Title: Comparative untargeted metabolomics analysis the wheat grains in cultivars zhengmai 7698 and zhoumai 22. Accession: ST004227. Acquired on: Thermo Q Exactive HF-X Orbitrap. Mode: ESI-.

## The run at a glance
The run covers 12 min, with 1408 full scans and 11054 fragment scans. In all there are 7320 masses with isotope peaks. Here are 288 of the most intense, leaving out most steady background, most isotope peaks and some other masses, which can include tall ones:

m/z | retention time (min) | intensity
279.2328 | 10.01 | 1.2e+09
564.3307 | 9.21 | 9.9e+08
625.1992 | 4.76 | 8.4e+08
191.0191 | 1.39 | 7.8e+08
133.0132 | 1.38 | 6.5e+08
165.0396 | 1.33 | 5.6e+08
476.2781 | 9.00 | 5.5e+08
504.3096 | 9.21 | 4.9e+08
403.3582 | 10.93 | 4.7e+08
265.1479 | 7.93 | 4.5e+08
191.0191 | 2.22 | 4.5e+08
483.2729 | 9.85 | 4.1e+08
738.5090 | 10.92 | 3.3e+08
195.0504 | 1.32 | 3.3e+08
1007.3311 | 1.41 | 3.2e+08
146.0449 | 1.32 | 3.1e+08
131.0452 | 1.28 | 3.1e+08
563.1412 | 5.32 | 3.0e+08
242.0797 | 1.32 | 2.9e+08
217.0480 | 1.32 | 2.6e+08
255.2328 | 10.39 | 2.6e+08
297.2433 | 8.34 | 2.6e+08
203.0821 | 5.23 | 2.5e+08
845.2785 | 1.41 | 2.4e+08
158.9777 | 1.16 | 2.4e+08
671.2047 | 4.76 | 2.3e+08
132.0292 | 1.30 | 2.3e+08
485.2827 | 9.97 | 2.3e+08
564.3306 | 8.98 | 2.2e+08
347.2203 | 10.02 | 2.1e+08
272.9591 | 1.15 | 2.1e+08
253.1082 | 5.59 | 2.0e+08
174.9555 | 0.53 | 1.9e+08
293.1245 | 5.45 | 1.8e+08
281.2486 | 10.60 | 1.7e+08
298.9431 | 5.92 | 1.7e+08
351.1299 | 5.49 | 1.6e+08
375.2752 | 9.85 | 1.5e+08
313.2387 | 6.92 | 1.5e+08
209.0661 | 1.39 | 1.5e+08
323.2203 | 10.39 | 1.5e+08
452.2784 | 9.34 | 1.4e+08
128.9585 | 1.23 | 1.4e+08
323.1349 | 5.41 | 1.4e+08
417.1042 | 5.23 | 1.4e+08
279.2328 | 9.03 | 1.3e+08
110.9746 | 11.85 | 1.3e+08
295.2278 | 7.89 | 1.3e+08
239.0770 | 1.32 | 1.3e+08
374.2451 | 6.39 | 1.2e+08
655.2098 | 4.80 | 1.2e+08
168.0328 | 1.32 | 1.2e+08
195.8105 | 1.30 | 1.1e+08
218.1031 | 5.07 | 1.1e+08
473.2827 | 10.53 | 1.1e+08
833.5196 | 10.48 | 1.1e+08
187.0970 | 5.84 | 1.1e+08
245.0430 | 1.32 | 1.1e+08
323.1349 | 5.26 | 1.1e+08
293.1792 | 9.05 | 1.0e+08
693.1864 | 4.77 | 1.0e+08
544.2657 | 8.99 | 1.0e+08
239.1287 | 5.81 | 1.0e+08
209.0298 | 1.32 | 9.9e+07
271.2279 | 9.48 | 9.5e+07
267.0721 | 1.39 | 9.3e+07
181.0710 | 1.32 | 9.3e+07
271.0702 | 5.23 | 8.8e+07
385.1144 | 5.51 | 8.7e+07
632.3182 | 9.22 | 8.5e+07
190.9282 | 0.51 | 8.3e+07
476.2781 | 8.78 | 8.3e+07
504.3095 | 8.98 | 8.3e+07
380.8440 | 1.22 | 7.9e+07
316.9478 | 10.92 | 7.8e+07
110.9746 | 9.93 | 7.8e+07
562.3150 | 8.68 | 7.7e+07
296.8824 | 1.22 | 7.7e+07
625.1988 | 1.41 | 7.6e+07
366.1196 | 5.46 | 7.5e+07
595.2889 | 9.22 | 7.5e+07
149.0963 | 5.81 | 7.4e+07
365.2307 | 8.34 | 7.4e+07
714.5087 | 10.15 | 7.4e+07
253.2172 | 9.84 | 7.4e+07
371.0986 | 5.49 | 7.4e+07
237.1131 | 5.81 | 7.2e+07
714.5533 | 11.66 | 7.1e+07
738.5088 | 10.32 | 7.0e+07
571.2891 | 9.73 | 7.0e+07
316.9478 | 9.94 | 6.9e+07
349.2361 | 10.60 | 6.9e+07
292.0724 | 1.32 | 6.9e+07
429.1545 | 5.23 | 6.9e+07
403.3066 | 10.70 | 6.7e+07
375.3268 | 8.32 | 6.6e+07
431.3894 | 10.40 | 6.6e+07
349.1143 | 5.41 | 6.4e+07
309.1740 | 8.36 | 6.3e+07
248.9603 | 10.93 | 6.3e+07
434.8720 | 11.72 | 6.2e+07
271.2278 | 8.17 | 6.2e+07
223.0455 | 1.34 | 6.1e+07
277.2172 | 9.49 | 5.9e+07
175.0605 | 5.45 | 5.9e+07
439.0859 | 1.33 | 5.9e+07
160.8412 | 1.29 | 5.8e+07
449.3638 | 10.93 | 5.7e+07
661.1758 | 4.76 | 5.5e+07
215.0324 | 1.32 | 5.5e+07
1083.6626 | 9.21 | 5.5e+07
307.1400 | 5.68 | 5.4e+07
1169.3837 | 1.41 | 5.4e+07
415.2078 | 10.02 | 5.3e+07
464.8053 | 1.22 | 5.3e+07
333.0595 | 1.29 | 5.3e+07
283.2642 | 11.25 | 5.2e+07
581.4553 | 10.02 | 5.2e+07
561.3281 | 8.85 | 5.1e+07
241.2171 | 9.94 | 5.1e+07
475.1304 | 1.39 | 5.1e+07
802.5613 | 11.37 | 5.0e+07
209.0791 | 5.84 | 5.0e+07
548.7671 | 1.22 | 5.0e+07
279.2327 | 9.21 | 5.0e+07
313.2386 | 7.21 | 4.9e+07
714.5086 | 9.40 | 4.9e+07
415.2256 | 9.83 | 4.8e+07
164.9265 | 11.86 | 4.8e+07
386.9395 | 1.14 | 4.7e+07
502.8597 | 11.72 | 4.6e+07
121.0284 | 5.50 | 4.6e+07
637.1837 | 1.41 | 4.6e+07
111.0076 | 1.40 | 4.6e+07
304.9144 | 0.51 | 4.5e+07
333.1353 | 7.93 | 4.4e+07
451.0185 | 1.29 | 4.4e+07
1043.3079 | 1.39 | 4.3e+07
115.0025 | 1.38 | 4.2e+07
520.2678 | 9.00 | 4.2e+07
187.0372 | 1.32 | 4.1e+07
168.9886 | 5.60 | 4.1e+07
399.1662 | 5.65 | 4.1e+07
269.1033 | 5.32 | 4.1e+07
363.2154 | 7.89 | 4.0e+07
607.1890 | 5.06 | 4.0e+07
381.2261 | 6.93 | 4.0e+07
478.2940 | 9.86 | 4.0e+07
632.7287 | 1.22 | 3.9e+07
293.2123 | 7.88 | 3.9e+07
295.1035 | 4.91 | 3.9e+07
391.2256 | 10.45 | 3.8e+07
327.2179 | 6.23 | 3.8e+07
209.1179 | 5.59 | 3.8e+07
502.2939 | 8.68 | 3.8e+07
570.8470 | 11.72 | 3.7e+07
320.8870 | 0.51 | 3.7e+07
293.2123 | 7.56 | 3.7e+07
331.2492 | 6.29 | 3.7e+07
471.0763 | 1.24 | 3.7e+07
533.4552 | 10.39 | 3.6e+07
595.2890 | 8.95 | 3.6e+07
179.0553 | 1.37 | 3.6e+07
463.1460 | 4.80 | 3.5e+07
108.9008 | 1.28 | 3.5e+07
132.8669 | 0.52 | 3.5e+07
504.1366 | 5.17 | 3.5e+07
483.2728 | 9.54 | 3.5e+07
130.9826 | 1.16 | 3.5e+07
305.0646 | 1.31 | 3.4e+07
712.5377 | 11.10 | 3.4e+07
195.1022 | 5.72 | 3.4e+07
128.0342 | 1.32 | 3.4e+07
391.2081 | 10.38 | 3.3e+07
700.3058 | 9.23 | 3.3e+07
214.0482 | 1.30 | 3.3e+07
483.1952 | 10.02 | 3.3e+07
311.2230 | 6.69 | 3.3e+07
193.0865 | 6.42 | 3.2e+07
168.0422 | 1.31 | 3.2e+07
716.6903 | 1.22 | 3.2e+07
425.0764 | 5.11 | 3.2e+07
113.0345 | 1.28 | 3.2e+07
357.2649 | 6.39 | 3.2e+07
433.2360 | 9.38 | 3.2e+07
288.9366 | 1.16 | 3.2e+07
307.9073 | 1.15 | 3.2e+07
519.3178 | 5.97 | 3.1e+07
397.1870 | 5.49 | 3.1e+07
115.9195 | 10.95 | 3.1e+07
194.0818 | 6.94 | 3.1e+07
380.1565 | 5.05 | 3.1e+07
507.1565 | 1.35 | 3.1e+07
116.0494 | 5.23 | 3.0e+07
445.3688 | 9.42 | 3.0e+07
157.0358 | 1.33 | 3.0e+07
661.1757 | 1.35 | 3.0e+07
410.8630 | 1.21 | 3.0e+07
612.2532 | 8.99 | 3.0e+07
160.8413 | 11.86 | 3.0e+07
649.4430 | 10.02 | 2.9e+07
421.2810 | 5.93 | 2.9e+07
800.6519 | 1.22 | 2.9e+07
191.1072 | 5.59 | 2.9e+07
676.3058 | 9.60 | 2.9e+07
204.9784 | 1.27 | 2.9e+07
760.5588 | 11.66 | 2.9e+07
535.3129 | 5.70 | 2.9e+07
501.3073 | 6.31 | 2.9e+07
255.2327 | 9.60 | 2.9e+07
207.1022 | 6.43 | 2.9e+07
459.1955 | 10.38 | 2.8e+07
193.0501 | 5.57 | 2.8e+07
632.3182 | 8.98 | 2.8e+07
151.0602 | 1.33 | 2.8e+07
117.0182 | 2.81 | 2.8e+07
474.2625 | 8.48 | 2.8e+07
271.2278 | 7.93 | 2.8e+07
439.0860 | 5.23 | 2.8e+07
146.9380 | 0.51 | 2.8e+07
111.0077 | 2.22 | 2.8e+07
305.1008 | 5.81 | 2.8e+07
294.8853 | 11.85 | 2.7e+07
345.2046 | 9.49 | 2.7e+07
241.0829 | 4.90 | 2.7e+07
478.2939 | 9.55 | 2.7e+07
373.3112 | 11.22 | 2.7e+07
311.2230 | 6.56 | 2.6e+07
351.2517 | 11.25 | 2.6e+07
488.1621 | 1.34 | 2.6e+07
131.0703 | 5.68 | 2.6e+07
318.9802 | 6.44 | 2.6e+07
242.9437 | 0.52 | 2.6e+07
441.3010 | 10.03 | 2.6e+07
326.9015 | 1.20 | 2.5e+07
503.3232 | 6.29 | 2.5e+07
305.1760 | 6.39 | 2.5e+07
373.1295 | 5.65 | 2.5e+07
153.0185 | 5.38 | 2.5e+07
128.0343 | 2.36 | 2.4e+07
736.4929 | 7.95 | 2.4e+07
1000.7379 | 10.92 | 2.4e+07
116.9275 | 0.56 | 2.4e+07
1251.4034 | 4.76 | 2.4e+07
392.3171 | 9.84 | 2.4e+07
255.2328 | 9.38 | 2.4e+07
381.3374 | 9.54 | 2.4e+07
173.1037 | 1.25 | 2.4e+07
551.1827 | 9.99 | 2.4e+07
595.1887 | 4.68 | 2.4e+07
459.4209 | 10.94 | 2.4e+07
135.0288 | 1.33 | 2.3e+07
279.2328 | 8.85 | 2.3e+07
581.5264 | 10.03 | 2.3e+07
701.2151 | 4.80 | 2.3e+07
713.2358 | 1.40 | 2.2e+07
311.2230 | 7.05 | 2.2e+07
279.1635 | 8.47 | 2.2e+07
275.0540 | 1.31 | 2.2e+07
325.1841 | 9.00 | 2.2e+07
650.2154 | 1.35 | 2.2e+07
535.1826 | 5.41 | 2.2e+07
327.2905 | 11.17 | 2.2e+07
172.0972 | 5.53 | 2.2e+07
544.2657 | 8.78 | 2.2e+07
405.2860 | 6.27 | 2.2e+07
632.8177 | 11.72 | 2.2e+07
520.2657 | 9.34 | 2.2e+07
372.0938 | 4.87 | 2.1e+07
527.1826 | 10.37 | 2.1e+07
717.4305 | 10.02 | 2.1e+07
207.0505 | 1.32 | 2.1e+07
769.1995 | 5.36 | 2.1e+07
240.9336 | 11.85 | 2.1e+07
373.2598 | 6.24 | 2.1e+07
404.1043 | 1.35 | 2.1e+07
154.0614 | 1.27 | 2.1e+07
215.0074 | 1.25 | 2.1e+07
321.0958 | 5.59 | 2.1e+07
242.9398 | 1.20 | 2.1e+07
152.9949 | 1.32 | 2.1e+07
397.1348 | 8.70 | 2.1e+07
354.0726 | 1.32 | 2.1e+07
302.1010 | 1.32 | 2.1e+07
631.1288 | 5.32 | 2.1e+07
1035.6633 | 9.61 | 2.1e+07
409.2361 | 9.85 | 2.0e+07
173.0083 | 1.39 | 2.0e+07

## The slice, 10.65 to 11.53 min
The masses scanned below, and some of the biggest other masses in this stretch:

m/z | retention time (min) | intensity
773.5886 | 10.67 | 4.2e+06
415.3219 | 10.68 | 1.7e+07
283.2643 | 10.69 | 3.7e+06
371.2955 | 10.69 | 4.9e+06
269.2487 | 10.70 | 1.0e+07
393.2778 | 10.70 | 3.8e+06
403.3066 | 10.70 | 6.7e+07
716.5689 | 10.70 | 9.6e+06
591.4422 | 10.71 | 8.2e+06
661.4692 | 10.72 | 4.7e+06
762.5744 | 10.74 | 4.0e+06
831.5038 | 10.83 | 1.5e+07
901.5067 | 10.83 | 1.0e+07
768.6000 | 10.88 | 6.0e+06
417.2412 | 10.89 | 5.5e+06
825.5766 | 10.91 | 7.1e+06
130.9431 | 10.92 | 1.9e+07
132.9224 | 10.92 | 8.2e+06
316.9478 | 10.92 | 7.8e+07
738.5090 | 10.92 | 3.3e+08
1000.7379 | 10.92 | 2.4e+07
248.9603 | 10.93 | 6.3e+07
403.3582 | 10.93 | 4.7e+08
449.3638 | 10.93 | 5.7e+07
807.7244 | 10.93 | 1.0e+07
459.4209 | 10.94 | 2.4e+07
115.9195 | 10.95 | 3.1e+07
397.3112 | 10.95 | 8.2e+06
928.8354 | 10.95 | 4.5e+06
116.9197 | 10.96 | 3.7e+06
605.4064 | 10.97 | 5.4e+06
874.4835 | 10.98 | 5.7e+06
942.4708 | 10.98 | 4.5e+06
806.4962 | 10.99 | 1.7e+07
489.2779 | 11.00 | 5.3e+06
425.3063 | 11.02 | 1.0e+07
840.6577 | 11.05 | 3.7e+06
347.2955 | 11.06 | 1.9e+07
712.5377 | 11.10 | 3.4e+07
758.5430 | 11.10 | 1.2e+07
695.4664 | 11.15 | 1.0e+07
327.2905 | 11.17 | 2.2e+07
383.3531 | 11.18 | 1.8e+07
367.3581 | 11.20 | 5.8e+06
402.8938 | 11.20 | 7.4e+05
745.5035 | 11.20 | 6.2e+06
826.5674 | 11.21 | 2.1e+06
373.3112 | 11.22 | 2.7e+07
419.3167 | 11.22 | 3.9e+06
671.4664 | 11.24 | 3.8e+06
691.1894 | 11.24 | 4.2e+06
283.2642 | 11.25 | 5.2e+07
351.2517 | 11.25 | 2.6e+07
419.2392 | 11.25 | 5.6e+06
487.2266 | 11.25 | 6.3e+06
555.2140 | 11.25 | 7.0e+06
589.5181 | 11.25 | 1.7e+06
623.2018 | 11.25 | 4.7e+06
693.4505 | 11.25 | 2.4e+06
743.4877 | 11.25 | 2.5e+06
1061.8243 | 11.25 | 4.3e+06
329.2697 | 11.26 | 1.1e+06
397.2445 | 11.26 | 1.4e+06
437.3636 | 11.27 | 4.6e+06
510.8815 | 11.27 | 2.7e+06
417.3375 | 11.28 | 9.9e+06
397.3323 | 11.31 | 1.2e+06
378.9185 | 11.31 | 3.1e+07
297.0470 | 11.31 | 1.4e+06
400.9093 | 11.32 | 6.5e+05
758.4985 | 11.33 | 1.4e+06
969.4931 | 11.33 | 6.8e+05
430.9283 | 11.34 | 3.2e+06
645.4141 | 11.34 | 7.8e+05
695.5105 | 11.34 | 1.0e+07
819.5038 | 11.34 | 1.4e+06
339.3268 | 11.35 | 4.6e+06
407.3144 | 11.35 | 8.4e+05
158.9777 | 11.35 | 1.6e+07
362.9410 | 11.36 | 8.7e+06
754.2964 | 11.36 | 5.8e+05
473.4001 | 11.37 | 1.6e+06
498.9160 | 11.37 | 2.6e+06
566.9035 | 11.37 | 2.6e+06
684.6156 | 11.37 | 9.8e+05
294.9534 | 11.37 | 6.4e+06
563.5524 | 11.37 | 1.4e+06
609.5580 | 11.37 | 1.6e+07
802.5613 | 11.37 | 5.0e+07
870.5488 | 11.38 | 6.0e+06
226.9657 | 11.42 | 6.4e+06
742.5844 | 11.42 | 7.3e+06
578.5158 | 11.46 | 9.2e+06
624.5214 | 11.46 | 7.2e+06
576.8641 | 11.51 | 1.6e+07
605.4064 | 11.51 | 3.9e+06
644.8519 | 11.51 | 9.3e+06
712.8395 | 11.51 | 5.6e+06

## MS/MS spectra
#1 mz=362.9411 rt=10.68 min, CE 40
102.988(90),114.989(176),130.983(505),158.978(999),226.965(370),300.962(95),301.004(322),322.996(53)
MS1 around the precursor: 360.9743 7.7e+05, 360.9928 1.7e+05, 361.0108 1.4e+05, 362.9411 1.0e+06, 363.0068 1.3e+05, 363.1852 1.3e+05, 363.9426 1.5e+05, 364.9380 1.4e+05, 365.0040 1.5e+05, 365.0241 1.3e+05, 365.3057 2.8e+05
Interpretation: Reads as inorganic or metal-containing ion.

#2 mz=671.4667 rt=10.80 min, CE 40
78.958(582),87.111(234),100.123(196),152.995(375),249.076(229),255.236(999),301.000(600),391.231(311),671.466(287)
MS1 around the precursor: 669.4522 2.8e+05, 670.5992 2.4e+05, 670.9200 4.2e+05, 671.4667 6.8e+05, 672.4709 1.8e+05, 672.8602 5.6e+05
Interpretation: Assigned product ions: 152.995 C3H6O5P-, 78.958 O3P-. Ion formula C37H68O8P-; adduct and structure open.

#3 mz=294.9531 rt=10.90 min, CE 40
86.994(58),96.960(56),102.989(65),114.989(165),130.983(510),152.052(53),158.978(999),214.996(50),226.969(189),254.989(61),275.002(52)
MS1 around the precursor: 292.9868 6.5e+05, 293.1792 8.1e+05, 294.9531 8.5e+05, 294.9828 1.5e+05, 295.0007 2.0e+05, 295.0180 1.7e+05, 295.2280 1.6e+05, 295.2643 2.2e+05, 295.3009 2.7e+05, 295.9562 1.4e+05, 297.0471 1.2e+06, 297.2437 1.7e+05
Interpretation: Reads as inorganic or metal-containing ion. The spectrum may be mixed.

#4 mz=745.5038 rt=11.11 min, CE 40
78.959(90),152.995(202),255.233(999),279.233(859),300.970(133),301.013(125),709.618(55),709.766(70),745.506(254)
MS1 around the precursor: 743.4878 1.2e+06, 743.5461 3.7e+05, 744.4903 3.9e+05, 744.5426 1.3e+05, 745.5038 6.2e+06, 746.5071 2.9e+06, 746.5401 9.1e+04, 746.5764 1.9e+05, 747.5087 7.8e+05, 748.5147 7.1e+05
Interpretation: Ion formula C40H74O10P-; adduct and structure open. A better scan would help confirm this.

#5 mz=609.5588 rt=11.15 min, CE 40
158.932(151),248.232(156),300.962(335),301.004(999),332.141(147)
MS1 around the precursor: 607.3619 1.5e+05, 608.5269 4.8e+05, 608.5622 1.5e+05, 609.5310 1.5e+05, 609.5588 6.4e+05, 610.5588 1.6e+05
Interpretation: Tentative composition C37H73N2O4-. A better scan would help confirm this. Some main peaks are unassigned, so the spectrum may be mixed.

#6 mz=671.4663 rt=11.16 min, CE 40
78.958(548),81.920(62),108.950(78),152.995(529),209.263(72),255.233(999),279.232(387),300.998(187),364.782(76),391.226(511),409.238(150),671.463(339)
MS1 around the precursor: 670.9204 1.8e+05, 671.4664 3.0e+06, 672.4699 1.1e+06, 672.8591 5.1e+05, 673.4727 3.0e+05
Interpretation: Fragments: 152.995 C3H6O5P-, 78.958 O3P-. PA 16:0_18:2, C37H69O8P, [M-H]-; phosphatidic acid by its class-specific fragments.

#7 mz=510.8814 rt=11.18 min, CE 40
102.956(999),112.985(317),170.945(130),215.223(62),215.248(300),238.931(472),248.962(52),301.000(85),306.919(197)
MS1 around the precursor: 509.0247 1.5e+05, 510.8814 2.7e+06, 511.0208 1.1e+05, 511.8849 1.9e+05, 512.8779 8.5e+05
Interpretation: Reads as inorganic or metal-containing ion.

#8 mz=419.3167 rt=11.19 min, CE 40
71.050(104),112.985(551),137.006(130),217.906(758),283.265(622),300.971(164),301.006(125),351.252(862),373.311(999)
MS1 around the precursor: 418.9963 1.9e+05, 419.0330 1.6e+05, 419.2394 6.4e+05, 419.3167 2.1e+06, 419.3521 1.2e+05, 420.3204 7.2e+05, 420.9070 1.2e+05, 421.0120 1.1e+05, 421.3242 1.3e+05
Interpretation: Precursor loses C5H8 to 351.252. Assigned product ions: 351.252 C21H35O4-, 71.050 C4H7O-. Tentative composition C26H43O4-.

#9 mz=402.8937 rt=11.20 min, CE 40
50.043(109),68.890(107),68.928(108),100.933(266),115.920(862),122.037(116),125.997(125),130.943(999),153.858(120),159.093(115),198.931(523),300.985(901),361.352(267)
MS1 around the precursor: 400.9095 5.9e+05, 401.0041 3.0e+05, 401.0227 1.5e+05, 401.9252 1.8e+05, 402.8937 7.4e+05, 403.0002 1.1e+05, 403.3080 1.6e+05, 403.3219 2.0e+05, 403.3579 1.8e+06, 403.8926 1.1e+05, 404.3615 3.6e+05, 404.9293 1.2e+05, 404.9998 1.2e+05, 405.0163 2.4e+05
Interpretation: Reads as inorganic or metal-containing ion. The spectrum may be mixed.

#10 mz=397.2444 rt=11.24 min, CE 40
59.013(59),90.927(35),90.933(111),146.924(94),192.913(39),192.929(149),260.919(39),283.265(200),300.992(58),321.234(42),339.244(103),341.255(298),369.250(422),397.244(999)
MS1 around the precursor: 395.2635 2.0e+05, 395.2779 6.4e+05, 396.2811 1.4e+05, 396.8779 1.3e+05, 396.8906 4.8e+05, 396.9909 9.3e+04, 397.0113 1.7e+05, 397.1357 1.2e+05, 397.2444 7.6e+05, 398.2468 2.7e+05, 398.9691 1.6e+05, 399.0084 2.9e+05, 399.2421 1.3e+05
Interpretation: Not annotated. The spectrum may be mixed.

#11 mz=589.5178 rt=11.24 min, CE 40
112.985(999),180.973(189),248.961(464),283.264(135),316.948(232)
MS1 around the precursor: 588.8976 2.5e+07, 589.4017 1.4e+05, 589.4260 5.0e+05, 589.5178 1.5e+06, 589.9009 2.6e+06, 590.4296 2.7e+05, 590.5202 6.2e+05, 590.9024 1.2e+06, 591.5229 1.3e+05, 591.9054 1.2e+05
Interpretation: Reads as inorganic or metal-containing ion. The spectrum may be mixed.

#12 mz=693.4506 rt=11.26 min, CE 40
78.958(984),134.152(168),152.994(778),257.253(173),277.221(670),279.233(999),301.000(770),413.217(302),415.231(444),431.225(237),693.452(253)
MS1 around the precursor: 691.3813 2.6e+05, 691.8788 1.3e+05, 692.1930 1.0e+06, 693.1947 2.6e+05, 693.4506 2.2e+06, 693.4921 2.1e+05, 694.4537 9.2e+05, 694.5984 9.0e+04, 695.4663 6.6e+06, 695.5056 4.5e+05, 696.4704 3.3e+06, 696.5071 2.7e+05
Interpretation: Comes out with scan 6, and together they fit one molecule, C37H69O8P, as [M-H]- there and [M+Na-2H]- here. From this scan alone: Fragment formulas: 152.994 C3H6O5P-, 78.958 O3P-. Tentative composition C39H66O8P-.

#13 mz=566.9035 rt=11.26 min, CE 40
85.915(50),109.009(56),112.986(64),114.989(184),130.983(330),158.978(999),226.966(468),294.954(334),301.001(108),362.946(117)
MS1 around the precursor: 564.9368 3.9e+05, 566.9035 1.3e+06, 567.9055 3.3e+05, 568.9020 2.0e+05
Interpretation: Reads as inorganic or metal-containing ion.

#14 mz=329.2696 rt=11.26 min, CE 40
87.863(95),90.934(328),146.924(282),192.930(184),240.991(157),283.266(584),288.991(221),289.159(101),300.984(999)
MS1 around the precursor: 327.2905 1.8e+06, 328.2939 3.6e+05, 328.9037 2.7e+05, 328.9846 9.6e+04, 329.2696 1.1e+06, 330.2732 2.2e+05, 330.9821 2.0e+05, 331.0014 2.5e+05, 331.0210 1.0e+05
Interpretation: Tentative composition C19H37O4-. Some main peaks are unassigned, so the spectrum may be mixed.

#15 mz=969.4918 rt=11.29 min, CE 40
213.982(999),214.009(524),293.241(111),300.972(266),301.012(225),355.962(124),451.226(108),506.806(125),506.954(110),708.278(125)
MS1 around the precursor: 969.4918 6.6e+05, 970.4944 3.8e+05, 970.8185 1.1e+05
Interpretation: Tentative composition C47H77F3O15P-. Another ion of the same compound would help confirm this.

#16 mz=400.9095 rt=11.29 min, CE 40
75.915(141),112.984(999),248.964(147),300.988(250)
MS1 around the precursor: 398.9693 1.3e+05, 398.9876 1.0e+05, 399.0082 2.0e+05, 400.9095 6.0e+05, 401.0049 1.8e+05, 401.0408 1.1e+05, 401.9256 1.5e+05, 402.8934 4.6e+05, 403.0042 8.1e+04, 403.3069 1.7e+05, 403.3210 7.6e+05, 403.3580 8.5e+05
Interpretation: Reads as inorganic or metal-containing ion.

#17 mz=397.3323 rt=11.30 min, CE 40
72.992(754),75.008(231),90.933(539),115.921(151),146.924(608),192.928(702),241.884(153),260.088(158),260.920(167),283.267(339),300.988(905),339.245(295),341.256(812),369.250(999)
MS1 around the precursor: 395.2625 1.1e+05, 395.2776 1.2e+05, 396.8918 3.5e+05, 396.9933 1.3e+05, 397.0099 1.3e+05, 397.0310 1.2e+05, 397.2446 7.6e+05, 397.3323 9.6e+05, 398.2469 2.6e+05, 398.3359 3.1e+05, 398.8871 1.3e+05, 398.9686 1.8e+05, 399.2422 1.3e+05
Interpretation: No annotation. The spectrum may be mixed.

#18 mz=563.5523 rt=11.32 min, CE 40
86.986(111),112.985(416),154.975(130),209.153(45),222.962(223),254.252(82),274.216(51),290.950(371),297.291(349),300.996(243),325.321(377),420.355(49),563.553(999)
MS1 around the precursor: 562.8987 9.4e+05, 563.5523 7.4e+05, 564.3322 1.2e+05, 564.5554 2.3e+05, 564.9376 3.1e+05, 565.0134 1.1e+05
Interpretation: Reads as inorganic or metal-containing ion. The spectrum may be mixed.

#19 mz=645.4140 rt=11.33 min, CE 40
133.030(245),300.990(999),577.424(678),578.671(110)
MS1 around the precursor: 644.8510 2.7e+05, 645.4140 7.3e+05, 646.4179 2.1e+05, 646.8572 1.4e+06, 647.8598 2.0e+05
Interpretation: Tentative composition C39H58NaO6-. Another ion of the same compound would help confirm this. Some main peaks are unassigned, so the spectrum may be mixed.

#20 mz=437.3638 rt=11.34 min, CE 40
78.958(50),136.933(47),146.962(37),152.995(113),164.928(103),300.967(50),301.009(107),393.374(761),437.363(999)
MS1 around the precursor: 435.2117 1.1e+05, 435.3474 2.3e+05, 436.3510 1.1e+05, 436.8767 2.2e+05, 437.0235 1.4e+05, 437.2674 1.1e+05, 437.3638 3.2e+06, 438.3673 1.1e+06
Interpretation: C27H49O4-; most likely C27H50O4 as [M-H]-. No structure assigned.

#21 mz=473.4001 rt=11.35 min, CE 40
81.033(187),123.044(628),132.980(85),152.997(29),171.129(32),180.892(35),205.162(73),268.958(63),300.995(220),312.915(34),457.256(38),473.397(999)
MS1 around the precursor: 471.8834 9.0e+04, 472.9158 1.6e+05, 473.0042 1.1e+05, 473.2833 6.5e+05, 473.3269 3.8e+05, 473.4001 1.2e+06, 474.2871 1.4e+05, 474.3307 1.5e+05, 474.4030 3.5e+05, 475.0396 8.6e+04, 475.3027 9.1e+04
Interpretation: Fragment formulas: 123.044 C7H7O2-, 81.033 C5H5O-. C31H53O3-; most likely C31H54O3 as [M-H]-. No structure assigned.
Possible structures for C31H54O3 [M-H]- (probability):
  2'-oxo-5-pentacosylresorcinol, CCCCCCCCCCCCCCCCCCCCCCCC(=O)Cc1cc(O)cc(O)c1 (0.52)
  not listed (0.48)

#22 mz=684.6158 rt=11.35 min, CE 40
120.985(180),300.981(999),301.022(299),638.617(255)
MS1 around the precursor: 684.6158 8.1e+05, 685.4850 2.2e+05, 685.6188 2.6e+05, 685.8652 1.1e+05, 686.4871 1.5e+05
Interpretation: Tentative composition C41H82NO6-. Some main peaks are unassigned, so the spectrum may be mixed.

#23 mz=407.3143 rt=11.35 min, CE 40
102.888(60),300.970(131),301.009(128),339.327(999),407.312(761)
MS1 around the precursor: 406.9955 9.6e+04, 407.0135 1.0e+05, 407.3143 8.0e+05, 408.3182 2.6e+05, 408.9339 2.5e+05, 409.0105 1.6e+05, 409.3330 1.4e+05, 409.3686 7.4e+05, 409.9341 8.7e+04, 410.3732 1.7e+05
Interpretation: Tentative composition C23H44NaO4-. Another ion of the same compound would help confirm this.

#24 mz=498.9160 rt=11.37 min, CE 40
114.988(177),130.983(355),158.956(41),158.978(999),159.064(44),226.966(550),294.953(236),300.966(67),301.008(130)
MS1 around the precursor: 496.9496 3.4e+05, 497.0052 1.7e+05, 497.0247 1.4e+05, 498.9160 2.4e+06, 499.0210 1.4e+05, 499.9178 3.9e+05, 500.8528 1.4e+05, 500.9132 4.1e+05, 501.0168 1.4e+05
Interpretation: Reads as inorganic or metal-containing ion.

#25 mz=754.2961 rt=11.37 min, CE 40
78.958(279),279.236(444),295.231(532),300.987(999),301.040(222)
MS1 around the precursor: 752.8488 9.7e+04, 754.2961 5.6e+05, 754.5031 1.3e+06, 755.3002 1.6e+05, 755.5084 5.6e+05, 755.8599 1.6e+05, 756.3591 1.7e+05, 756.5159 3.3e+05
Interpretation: Tentative formulas, best first: C32H54NO15P2- 0.39. The spectrum may be mixed.

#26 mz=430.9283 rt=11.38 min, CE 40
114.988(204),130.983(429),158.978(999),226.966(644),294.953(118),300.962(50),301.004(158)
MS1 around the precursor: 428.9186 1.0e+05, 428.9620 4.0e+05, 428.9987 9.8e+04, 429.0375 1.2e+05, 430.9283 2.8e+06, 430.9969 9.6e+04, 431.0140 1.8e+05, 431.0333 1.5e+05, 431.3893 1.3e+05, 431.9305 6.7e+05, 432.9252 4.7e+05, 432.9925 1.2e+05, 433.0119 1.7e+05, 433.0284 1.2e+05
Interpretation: Reads as inorganic or metal-containing ion.

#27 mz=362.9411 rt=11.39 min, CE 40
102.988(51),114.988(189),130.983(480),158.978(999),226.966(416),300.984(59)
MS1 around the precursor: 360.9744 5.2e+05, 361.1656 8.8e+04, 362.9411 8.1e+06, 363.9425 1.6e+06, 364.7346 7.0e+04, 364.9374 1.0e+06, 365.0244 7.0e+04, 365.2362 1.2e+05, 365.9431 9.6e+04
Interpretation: Reads as inorganic or metal-containing ion.

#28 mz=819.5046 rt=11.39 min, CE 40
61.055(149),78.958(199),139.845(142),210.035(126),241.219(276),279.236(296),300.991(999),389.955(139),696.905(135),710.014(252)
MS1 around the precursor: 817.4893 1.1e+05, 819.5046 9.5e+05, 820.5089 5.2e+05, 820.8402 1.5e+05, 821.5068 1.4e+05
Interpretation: Tentative composition C42H76O13P-. A better scan would help confirm this.

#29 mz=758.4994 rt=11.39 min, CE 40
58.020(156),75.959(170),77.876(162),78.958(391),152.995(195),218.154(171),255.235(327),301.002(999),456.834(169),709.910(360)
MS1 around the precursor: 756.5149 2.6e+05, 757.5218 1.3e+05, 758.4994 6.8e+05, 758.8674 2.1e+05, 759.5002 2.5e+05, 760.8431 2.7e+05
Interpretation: Assigned product ions: 218.154 C14H20NO-, 152.995 C3H6O5P-, 78.958 O3P-. Tentative composition C40H73NO10P-.

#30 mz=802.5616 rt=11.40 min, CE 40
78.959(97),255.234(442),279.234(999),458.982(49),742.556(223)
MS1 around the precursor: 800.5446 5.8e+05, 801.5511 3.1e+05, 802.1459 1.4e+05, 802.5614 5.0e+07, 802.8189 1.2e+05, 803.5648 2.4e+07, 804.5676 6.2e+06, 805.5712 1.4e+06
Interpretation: Ion formula C43H81NO10P-; adduct and structure open. A better scan would help confirm this.

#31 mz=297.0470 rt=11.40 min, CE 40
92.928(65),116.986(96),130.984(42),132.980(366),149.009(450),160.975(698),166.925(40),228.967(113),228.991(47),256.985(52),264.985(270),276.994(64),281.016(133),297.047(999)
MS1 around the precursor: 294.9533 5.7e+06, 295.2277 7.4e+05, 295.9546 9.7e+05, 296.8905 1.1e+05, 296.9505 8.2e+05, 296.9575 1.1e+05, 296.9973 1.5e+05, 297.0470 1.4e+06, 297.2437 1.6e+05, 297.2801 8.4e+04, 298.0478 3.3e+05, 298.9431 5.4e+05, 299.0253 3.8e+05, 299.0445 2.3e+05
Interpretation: Reads as inorganic or metal-containing ion. A better scan would help confirm this. The spectrum may be mixed.

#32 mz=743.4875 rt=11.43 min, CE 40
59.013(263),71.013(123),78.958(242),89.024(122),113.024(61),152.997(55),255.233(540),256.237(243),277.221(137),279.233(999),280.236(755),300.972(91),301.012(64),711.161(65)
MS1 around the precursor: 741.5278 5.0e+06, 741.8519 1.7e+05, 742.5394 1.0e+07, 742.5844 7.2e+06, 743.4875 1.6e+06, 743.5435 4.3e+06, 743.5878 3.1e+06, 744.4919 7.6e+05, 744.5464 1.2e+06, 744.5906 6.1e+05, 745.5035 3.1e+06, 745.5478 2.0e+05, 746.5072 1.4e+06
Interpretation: Assigned product ions: 113.024 C5H5O3-, 89.024 C3H5O3-, 78.958 O3P-, 71.013 C3H3O2-, 59.013 C2H3O2-. Tentative composition C40H72O10P-. The spectrum may be mixed.

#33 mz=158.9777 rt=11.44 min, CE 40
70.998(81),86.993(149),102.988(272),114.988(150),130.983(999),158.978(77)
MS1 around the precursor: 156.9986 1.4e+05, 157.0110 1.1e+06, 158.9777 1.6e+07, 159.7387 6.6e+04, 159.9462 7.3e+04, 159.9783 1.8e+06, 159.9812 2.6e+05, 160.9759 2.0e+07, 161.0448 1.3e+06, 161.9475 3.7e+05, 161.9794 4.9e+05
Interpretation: Precursor loses CO to 130.983, CO2 to 114.988.

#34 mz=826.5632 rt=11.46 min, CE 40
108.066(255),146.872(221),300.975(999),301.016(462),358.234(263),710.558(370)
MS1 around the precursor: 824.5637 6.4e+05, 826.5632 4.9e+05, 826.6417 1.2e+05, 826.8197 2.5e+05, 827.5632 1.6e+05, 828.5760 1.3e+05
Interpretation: Tentative composition C45H81NO10P-.

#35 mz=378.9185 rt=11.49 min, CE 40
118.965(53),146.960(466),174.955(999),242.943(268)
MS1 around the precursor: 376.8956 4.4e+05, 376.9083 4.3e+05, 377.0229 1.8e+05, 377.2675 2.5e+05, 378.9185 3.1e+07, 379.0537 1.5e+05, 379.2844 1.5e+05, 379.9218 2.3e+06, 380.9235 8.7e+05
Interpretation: Reads as inorganic or metal-containing ion.

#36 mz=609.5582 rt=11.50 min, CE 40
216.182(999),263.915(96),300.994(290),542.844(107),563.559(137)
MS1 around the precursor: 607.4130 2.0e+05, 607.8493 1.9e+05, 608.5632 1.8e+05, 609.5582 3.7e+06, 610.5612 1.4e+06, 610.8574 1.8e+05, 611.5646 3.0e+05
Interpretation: C37H73N2O4-; most likely C36H72N2O2 as [M+HCOO]-. No structure assigned. A better scan would help confirm this.
Possible structures for C36H72N2O2 [M+HCOO]- (probability):
  N-[4-(hexadecanoylamino)butyl]hexadecanamide, CCCCCCCCCCCCCCCC(=O)NCCCCNC(=O)CCCCCCCCCCCCCCC (0.10)
  N-[2-(hexadecanoylamino)ethyl]octadecanamide, CCCCCCCCCCCCCCCCCC(=O)NCCNC(=O)CCCCCCCCCCCCCCC (0.04)
  N-[12-(dodecanoylamino)dodecyl]dodecanamide, CCCCCCCCCCCC(=O)NCCCCCCCCCCCCNC(=O)CCCCCCCCCCC (0.03)
  not listed (0.83)

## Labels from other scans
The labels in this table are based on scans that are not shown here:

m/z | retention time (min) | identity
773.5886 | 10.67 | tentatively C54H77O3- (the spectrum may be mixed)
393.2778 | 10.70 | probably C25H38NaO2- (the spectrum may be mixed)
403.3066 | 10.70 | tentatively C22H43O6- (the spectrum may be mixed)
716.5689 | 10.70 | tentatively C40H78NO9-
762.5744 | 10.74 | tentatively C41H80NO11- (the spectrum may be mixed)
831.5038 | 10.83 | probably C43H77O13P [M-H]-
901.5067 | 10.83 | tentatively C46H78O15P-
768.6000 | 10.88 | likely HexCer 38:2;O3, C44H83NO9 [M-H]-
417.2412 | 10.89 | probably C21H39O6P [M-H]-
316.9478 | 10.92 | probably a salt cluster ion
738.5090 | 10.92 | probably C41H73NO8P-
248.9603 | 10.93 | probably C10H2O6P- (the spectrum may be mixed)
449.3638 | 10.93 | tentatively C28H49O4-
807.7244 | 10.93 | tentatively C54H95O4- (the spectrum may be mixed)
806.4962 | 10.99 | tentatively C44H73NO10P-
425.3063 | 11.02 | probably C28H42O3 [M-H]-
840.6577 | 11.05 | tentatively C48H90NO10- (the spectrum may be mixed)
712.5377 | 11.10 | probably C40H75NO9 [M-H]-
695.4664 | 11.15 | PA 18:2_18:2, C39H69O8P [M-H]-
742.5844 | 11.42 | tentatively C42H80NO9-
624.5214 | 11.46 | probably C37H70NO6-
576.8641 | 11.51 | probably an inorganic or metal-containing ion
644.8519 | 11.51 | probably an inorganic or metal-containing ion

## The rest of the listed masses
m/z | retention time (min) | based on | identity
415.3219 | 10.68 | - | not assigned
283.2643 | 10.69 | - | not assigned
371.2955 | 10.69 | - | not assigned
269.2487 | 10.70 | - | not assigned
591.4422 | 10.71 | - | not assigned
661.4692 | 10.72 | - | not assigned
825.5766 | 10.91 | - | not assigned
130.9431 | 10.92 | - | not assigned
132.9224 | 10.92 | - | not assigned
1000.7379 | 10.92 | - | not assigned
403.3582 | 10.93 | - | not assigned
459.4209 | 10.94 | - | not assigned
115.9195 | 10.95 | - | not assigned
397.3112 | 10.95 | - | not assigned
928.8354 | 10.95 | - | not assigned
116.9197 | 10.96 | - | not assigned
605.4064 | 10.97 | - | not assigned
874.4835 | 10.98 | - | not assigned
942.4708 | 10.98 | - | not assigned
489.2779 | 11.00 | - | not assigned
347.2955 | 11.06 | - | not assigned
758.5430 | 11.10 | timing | probably [M+HCOO]- of the molecule that gives 712.5377 (C40H75NO9)
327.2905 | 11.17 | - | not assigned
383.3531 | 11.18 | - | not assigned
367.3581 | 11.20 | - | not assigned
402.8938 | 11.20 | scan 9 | probably an inorganic or metal-containing ion
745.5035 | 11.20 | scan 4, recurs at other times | probably C40H74O10P- (perhaps background, or a peak's tail)
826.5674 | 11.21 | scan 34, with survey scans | probably an isotope peak of 823.5586, and not the ion that its scan alone suggests
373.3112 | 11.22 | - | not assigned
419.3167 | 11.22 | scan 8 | tentatively C26H43O4-
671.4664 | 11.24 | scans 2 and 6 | PA 16:0_18:2, C37H69O8P [M-H]-
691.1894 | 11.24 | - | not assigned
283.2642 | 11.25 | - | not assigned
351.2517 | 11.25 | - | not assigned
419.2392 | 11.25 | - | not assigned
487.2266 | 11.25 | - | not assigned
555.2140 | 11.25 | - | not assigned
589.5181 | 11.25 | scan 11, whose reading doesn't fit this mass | not assigned
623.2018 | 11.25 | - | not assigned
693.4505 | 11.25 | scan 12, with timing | tentatively C39H66O8P-, though it may just be [M+Na-2H]- of the molecule that gives 671.4664 (PA 16:0_18:2)
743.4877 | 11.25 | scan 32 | tentatively C40H72O10P- (the spectrum may be mixed)
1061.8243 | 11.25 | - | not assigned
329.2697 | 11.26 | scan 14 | tentatively C19H37O4- (the spectrum may be mixed)
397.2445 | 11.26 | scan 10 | not assigned
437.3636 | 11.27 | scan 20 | probably C27H50O4 [M-H]-
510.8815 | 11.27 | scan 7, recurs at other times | probably an inorganic or metal-containing ion (perhaps background, or a peak's tail)
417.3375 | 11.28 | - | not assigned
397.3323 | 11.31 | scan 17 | not assigned
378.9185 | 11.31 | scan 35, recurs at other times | probably an inorganic or metal-containing ion (perhaps background, or a peak's tail)
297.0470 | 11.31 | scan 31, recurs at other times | probably an inorganic or metal-containing ion (perhaps background, or a peak's tail)
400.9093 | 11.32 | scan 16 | probably an inorganic or metal-containing ion
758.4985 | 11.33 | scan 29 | tentatively C40H73NO10P-
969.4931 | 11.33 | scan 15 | tentatively C47H77F3O15P-
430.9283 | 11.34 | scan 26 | probably an inorganic or metal-containing ion
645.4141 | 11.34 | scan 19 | tentatively C39H58NaO6- (the spectrum may be mixed)
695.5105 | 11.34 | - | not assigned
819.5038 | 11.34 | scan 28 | tentatively C42H76O13P-
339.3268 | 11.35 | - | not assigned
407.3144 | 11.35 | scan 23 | tentatively C23H44NaO4-
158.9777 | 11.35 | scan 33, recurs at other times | not assigned (perhaps background, or a peak's tail)
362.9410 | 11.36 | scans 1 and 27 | probably an inorganic or metal-containing ion
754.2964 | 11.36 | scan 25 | not assigned
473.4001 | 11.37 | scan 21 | probably C31H54O3 [M-H]-
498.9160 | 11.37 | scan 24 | probably an inorganic or metal-containing ion
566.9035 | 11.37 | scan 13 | probably an inorganic or metal-containing ion
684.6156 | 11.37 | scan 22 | tentatively C41H82NO6- (the spectrum may be mixed)
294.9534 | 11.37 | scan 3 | probably an inorganic or metal-containing ion
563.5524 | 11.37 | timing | probably [M-H]- of the molecule that gives 609.5580 (C36H72N2O2)
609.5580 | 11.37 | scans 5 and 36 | probably C36H72N2O2 [M+HCOO]-
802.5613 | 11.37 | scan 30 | probably C43H81NO10P-
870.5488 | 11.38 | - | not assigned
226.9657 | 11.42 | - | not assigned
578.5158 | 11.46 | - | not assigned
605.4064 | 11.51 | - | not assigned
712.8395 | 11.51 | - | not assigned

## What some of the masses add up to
- At 11.10 min, 2 masses probably come from one molecule, C40H75NO9: 712.5377 [M-H]- and 758.5430 [M+HCOO]-.
- At 11.37 min, 2 masses probably come from one molecule, C36H72N2O2: 609.5580 [M+HCOO]- and 563.5524 [M-H]-.